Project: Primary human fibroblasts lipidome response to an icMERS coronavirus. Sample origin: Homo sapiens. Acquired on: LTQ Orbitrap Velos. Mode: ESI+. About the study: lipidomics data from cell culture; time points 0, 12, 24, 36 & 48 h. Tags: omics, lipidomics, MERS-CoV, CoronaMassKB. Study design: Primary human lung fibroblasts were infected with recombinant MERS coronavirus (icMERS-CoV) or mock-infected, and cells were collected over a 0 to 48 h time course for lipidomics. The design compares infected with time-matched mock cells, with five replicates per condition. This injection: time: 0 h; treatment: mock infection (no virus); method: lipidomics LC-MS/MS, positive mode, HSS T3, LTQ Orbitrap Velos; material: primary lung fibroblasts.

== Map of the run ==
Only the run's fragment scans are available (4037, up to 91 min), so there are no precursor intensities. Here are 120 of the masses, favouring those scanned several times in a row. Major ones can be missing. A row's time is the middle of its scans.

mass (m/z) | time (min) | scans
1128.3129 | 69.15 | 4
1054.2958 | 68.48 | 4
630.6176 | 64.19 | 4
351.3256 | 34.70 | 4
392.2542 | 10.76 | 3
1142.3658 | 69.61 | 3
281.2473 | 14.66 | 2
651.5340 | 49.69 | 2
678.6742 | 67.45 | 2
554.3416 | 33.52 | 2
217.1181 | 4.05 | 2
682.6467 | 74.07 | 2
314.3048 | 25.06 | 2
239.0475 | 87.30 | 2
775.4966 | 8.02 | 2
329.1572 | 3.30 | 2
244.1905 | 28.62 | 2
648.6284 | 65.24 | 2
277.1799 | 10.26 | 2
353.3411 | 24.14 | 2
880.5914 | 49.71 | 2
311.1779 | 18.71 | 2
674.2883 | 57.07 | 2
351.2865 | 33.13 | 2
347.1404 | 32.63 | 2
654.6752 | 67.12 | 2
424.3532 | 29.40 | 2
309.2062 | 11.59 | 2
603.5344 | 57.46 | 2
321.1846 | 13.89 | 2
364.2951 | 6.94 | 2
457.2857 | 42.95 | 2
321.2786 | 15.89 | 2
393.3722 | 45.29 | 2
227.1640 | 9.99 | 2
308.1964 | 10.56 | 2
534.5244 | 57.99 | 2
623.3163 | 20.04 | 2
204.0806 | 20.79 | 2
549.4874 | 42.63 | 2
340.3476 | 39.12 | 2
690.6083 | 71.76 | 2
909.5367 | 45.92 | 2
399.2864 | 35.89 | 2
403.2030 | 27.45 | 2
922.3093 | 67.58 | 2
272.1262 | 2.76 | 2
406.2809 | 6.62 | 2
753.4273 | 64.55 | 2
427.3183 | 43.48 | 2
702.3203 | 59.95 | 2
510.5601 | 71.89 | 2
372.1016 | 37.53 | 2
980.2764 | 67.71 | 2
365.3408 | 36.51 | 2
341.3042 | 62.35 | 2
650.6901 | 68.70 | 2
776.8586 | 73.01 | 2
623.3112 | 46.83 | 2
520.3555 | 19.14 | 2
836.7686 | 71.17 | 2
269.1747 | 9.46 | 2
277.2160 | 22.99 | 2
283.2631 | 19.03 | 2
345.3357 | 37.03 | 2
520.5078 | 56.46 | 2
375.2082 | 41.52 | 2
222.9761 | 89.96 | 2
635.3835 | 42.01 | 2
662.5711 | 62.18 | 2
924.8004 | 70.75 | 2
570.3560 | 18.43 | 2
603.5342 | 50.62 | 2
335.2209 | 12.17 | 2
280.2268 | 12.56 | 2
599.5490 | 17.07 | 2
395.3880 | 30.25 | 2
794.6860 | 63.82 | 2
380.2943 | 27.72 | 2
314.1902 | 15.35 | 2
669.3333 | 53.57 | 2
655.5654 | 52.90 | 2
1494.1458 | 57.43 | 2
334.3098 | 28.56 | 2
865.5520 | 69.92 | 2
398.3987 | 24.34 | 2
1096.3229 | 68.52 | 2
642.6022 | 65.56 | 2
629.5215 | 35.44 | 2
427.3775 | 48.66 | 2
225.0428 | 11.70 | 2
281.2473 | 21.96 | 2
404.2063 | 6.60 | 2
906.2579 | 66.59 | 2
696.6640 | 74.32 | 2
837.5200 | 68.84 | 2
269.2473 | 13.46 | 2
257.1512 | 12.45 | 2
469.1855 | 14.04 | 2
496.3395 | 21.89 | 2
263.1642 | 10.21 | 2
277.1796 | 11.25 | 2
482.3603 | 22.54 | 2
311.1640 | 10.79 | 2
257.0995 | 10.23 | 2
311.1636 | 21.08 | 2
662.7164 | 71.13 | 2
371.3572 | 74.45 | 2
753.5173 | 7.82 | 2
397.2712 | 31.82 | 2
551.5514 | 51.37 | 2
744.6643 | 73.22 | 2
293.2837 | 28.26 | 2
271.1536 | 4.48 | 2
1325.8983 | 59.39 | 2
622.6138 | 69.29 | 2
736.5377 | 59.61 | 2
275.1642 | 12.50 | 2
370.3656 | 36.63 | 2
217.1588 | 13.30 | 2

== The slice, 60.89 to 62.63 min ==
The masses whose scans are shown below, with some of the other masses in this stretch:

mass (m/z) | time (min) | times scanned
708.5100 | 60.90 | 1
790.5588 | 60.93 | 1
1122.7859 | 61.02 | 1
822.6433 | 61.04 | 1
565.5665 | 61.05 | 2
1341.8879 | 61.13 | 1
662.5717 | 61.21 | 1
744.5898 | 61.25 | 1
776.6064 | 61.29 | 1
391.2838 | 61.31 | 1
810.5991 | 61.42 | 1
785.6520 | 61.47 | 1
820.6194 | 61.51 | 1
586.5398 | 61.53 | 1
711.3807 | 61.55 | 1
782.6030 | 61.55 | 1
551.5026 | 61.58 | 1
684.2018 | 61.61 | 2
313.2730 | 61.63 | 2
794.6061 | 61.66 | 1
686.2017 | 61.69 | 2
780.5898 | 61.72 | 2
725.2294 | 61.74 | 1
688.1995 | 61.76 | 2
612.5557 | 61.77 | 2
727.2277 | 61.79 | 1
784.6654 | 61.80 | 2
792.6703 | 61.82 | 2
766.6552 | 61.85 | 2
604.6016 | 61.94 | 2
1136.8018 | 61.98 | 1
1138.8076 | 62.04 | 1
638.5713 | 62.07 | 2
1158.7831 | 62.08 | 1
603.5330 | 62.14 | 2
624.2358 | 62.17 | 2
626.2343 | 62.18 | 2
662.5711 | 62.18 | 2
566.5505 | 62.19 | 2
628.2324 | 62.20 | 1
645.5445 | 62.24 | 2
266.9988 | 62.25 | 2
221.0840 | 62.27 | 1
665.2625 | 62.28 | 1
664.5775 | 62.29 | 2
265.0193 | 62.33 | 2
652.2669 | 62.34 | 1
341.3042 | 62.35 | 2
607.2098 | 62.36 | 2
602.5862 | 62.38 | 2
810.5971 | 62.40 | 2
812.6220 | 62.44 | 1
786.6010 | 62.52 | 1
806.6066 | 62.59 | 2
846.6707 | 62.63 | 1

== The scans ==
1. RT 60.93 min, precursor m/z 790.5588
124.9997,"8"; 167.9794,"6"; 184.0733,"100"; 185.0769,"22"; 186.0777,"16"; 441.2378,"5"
A weak lead: PS 36:1, C42H80NO10P, [M+H]+. The call may need more than this one scan. Estimated probability 0.58.
Assigned peaks: 184.0733 C5H15NO4P+; 124.9997 C2H6O4P+

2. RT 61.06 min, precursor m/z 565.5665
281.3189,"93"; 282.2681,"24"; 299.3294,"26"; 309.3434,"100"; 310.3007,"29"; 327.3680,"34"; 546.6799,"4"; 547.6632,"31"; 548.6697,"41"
The ion is C36H73N2O2+. This scan alone may not settle the call.

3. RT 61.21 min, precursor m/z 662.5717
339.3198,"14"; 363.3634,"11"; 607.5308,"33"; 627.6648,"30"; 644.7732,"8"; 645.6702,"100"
Best ion formula, uncertain: C41H76NO5+. Some main peaks are unassigned, so the spectrum may be mixed.

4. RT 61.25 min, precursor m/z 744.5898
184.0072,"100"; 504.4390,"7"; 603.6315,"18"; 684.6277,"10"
Tentative formulas, best first: C42H83NO7P+ 0.64. Top candidate: [M+H]+ of C42H82NO7P.

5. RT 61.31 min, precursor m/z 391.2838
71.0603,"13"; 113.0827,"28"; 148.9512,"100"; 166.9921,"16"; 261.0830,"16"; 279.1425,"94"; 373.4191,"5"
Best ion formula, uncertain: C24H39O4+. This scan alone may not settle the call. Some main peaks are unassigned, so the spectrum may be mixed.

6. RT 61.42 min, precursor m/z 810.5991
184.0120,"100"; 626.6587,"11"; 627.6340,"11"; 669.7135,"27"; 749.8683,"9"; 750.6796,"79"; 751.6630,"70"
Best ion formula, uncertain: C46H85NO8P+. This scan alone may not settle the call. Some main peaks are unassigned, so the spectrum may be mixed.

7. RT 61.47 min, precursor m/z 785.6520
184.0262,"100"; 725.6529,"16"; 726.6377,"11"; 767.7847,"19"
Best ion formula, uncertain: C45H90N2O6P+. This scan alone may not settle the call.

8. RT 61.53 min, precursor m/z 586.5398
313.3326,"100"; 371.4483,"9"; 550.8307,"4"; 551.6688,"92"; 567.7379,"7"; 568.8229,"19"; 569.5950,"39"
Best ion formula, uncertain: C35H72NO5+. This scan alone may not settle the call. Some main peaks are unassigned, so the spectrum may be mixed.

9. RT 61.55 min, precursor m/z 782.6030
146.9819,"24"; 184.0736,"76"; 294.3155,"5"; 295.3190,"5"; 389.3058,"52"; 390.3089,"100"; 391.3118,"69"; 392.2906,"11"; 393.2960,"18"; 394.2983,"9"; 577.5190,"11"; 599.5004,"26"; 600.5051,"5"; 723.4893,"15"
Best ion formula, uncertain: C45H85NO7P+. This scan alone may not settle the call. Estimated probability 0.73.
Assigned peaks: 599.5004 C39H67O4+; 577.5190 C37H69O4+; 392.2906 C20H43NO4P+; 389.3058 C25H41O3+; 294.3155 C20H40N+; 184.0736 C5H15NO4P+

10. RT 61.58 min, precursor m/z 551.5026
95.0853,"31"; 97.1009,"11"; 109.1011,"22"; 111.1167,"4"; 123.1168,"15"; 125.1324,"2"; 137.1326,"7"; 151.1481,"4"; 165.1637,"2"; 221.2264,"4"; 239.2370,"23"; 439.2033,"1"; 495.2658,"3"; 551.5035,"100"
The ion is C35H67O4+. Estimated probability 1.00.
Assigned peaks: 551.5035 C35H67O4+ precursor; 239.2370 C16H31O+; 221.2264 C16H29+; 165.1637 C12H21+; 151.1481 C11H19+; 137.1326 C10H17+; 125.1324 C9H17+; 123.1168 C9H15+; 111.1167 C8H15+; 109.1011 C8H13+; 97.1009 C7H13+; 95.0853 C7H11+

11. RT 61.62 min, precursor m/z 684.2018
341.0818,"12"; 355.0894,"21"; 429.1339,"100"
Likely siloxane background ion. This scan alone may not settle the call. Estimated probability 0.93.

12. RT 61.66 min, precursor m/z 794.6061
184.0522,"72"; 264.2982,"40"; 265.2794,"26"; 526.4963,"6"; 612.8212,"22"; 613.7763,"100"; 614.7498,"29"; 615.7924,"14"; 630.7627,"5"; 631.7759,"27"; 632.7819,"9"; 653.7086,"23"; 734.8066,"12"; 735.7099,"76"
Best ion formula, uncertain: C46H85NO7P+. Some main peaks are unassigned, so the spectrum may be mixed.

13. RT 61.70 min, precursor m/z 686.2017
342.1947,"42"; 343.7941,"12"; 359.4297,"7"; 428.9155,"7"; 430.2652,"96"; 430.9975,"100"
Likely siloxane background ion. This scan alone may not settle the call. Estimated probability 0.93.

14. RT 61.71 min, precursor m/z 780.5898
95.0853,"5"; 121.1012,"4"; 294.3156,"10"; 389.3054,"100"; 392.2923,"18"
The ion is C45H83NO7P+. Estimated probability 1.00.
Assigned peaks: 392.2923 C20H43NO4P+; 389.3054 C25H41O3+; 294.3156 C20H40N+; 121.1012 C9H13+; 95.0853 C7H11+

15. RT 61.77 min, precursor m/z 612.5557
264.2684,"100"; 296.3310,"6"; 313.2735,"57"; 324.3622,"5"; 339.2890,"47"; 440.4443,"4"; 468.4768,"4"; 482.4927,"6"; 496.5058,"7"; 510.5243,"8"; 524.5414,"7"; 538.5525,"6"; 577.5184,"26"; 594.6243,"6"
The ion is C37H74NO5+. Estimated probability 1.00.
Assigned peaks: 577.5184 C37H69O4+ (loss of H2O + NH3); 524.5414 C34H70NO2+ (loss of C3H4O3); 510.5243 C33H68NO2+; 482.4927 C31H64NO2+; 468.4768 C30H62NO2+; 440.4443 C28H58NO2+; 339.2890 C21H39O3+; 324.3622 C22H46N+; 313.2735 C19H37O3+; 296.3310 C20H42N+; 264.2684 C18H34N+

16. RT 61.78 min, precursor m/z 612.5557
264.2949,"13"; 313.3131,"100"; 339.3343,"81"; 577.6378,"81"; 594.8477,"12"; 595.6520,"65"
The ion is C37H74NO5+. This scan alone may not settle the call.

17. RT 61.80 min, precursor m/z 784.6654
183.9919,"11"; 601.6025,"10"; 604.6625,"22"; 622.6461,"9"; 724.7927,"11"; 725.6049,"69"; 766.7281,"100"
The ion is C46H90NO8+. This scan alone may not settle the call. Some main peaks are unassigned, so the spectrum may be mixed.

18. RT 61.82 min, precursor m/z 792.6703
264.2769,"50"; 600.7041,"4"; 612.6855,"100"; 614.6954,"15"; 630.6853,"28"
The ion is C48H90NO7+. This scan alone may not settle the call. Some main peaks are unassigned, so the spectrum may be mixed.

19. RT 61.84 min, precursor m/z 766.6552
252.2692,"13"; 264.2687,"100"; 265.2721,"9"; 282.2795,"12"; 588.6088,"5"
C46H88NO7+; most likely C46H89NO8 as [M+H-H2O]+. No structure assigned. Estimated probability 0.99.
Assigned peaks: 588.6088 C40H78NO+; 282.2795 C18H36NO+; 264.2687 C18H34N+; 252.2692 C17H34N+

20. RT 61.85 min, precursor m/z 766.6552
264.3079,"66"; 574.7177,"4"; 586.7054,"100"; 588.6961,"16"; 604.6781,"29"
The ion is C46H88NO7+. This scan alone may not settle the call. Some main peaks are unassigned, so the spectrum may be mixed.

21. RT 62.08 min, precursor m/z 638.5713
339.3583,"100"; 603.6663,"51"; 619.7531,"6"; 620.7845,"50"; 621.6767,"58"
Best ion formula, uncertain: C39H76NO5+. This scan alone may not settle the call. Some main peaks are unassigned, so the spectrum may be mixed.

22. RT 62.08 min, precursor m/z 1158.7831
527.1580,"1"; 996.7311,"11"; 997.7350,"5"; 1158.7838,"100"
Tentatively CCCCCCCCCCCCCC=CC(O)C(COC1OC(CO)C(O)C(OC2OC(CO)C(O)C(O)C2O)C1OC1OC(CO)C(O)C(O)C1O)NC(=O)CCCCCCCCCCCCCCCCCCCCCCC or a related isomer (C60H113NO18, [M+Na]+). Estimated probability 0.52. Likely class: Sphingolipids.
Possible structures for C60H113NO18 [M+Na]+ (probability): CCCCCCCCCCCCCC=CC(O)C(COC1OC(CO)C(O)C(OC2OC(CO)C(O)C(O)C2O)C1OC1OC(CO)C(O)C(O)C1O)NC(=O)CCCCCCCCCCCCCCCCCCCCCCC, p=33%; CCCCCCCCCCCCCC=CC(O)C(COC1OC(COC2OC(CO)C(OC3OC(CO)C(O)C(O)C3O)C(O)C2O)C(O)C(O)C1O)NC(=O)CCCCCCCCCCCCCCCCCCCCCCC, p=9%; CCCCCCCCCCCCCC=CC(O)C(COC1OC(CO)C(OC2OC(CO)C(OC3OC(CO)C(O)C(O)C3O)C(O)C2O)C(O)C1O)NC(=O)CCCCCCCCCCCCCCCCCCCCCCC, p=7%; iGb3Cer d18:1/24:0, CCCCCCCCCCCCCC=CC(O)C(COC1OC(CO)C(OC2OC(CO)C(O)C(OC3OC(CO)C(O)C(O)C3O)C2O)C(O)C1O)NC(=O)CCCCCCCCCCCCCCCCCCCCCCC, p=5%; something else, p=46%
Assigned peaks: 1158.7838 C60H113NNaO18+ precursor; 996.7311 C54H103NNaO13+

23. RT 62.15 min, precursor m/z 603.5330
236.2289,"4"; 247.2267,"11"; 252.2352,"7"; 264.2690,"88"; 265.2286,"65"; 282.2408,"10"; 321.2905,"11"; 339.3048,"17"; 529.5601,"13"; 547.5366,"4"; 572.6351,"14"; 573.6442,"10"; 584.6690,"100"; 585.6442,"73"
Best ion formula, uncertain: C39H71O4+. This scan alone may not settle the call. Some main peaks are unassigned, so the spectrum may be mixed.

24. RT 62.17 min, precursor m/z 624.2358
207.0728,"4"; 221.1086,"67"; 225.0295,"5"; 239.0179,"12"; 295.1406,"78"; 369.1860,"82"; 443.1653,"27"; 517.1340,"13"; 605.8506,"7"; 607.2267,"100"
Likely siloxane background ion. This scan alone may not settle the call. Estimated probability 0.93.

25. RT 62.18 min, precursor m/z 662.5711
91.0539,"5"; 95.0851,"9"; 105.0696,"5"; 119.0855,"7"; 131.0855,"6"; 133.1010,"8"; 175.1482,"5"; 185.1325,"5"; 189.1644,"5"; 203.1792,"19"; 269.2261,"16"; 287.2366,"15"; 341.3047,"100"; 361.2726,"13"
C41H72O5, seen as [M+NH4]+: DG 18:0_20:4.
Assigned peaks: 361.2726 C23H37O3+; 341.3047 C21H41O3+; 287.2366 C20H31O+; 269.2261 C20H29+; 203.1792 C15H23+; 189.1644 C14H21+; 185.1325 C14H17+; 175.1482 C13H19+; 133.1010 C10H13+; 131.0855 C10H11+; 119.0855 C9H11+; 105.0696 C8H9+; 95.0851 C7H11+; 91.0539 C7H7+

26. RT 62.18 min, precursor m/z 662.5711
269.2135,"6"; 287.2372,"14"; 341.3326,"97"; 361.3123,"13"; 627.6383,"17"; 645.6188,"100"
The ion is C41H76NO5+. This scan alone may not settle the call. Some main peaks are unassigned, so the spectrum may be mixed.

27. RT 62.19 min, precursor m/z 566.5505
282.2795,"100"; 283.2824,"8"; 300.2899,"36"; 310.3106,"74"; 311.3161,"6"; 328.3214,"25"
C36H72NO3+; most likely C36H71NO3 as [M+H]+. No structure assigned. Estimated probability 0.99.
Possible structures for C36H71NO3 [M+H]+ (probability): N-hexadecanoyl-N-(2-hydroxyethyl)octadecanamide, CCCCCCCCCCCCCCCCCC(=O)N(CCO)C(=O)CCCCCCCCCCCCCCC, p=6%; CCCCCCCCCCCCCCCCCC(=O)NCCOC(=O)CCCCCCCCCCCCCCC (in silico), p=3%; CCCCCCCCCCCCCCCCCC(=O)OCCNC(=O)CCCCCCCCCCCCCCC (in silico), p=3%; something else, p=88%
Assigned peaks: 328.3214 C20H42NO2+; 310.3106 C20H40NO+; 300.2899 C18H38NO2+; 282.2795 C18H36NO+

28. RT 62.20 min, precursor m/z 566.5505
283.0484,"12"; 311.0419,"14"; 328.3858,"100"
Best ion formula, uncertain: C36H72NO3+. Some main peaks are unassigned, so the spectrum may be mixed.

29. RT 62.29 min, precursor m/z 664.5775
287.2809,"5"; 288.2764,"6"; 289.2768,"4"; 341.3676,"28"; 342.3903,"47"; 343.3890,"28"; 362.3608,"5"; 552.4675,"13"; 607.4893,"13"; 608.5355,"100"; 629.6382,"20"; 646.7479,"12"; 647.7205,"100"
Best ion formula, uncertain: C41H76NO5+. What was isolated is the M+2 isotope of that ion.

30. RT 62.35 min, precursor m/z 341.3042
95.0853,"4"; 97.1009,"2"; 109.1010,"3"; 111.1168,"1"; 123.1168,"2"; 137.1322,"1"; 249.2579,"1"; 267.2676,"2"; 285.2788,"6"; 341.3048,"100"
The ion is C21H41O3+. Estimated probability 1.00. Likely class: Glycerolipids.
Assigned peaks: 341.3048 C21H41O3+ precursor; 285.2788 C18H37O2+ (loss of C3H4O); 267.2676 C18H35O+ (loss of C3H6O2); 249.2579 C18H33+ (loss of C3H8O3); 137.1322 C10H17+; 123.1168 C9H15+; 111.1168 C8H15+; 109.1010 C8H13+; 97.1009 C7H13+; 95.0853 C7H11+

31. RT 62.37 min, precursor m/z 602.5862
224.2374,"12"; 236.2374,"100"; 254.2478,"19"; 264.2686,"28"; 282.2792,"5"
The ion is C40H76NO2+. Estimated probability 0.98. Likely class: Sphingolipids.
Assigned peaks: 282.2792 C18H36NO+; 264.2686 C18H34N+; 254.2478 C16H32NO+; 236.2374 C16H30N+; 224.2374 C15H30N+

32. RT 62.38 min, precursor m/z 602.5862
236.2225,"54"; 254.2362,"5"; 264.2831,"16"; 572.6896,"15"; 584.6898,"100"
The ion is C40H76NO2+. This scan alone may not settle the call. Some main peaks are unassigned, so the spectrum may be mixed.

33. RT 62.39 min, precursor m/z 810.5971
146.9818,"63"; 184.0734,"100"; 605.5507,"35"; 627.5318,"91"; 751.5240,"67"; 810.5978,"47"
The ion is C44H86NNaO8P+. This scan alone may not settle the call. Estimated probability 0.93.
Assigned peaks: 810.5978 C44H86NNaO8P+ precursor; 751.5240 C41H77NaO8P+ (loss of C3H9N); 605.5507 C39H73O4+; 146.9818 C2H5NaO4P+

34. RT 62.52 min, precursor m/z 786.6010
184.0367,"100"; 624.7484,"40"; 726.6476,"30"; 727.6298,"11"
Best ion formula, uncertain: C44H85NO8P+. Estimated probability 0.77.
Assigned peaks: 184.0367 C4H11NO5P+

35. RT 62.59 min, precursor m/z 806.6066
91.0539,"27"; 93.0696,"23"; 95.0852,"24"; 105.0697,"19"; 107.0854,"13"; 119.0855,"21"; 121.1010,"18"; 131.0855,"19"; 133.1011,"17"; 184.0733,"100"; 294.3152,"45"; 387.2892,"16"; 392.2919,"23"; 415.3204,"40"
Best ion formula, uncertain: C47H85NO7P+. Estimated probability 0.87.
Assigned peaks: 415.3204 C27H43O3+; 392.2919 C20H43NO4P+; 387.2892 C25H39O3+; 294.3152 C20H40N+; 184.0733 C5H15NO4P+; 133.1011 C10H13+; 131.0855 C10H11+; 121.1010 C9H13+; 119.0855 C9H11+; 107.0854 C8H11+; 105.0697 C8H9+; 95.0852 C7H11+; 93.0696 C7H9+; 91.0539 C7H7+

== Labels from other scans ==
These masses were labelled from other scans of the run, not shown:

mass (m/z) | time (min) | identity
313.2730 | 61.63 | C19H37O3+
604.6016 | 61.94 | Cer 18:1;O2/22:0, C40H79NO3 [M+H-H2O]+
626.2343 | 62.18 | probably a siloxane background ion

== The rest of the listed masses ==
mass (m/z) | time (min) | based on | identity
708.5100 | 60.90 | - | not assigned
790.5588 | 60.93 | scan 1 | tentatively PS 36:1, C42H80NO10P [M+H]+
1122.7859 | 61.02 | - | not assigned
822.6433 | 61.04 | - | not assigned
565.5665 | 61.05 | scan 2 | probably C36H73N2O2+
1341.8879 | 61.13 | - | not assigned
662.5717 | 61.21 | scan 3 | tentatively C41H76NO5+ (the spectrum may be mixed)
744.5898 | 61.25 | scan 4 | not assigned
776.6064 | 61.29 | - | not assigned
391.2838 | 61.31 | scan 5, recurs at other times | tentatively C24H39O4+ (the spectrum may be mixed) (perhaps background, or a peak's tail)
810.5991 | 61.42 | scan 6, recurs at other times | tentatively C46H85NO8P+ (the spectrum may be mixed) (perhaps background, or a peak's tail)
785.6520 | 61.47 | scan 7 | tentatively C45H90N2O6P+
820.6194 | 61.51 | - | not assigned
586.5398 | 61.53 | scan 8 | tentatively C35H72NO5+ (the spectrum may be mixed)
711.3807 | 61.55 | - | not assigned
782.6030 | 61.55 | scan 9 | tentatively C45H85NO7P+
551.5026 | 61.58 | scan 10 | C35H67O4+
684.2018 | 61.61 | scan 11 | probably a siloxane background ion
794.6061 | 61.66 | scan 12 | tentatively C46H85NO7P+ (the spectrum may be mixed)
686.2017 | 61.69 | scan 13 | probably a siloxane background ion
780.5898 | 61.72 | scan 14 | C45H83NO7P+
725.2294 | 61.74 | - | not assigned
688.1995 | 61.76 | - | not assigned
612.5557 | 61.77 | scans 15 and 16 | C37H74NO5+
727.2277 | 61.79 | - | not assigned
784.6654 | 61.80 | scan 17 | probably C46H90NO8+ (the spectrum may be mixed)
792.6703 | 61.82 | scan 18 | probably C48H90NO7+ (the spectrum may be mixed)
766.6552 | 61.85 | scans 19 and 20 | probably C46H89NO8 [M+H-H2O]+
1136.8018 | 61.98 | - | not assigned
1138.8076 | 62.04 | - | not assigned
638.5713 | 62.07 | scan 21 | tentatively C39H76NO5+ (the spectrum may be mixed)
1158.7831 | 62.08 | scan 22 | tentatively CCCCCCCCCCCCCC=CC(O)C(COC1OC(CO)C(O)C(OC2OC(CO)C(O)C(O)C2O)C1OC1OC(CO)C(O)C(O)C1O)NC(=O)CCCCCCCCCCCCCCCCCCCCCCC or an isomer, C60H113NO18 [M+Na]+
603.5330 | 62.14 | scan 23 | tentatively C39H71O4+ (the spectrum may be mixed)
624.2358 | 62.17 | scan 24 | probably a siloxane background ion
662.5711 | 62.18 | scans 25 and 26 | putatively DG 18:0_20:4, C41H72O5 [M+NH4]+
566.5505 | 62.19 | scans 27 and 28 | probably C36H71NO3 [M+H]+
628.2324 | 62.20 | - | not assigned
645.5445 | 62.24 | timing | probably [M+H]+ of the molecule that gives 662.5711 (putatively DG 18:0_20:4)
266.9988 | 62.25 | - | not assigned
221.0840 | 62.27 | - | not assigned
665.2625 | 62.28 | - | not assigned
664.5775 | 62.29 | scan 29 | perhaps an isotope peak of C41H76NO5+
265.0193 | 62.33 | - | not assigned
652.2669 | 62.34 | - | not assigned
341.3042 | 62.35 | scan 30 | C21H41O3+
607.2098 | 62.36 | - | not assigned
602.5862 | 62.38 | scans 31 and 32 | C40H76NO2+
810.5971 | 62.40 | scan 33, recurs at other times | probably C44H86NNaO8P+ (perhaps background, or a peak's tail)
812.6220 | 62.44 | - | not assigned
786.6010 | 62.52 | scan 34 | tentatively C44H85NO8P+
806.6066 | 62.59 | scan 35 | tentatively C47H85NO7P+
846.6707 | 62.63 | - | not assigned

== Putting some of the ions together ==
- At 62.18 min, 2 masses probably come from one molecule, putatively DG 18:0_20:4 (C41H72O5): 662.5711 [M+NH4]+ and 645.5445 [M+H]+.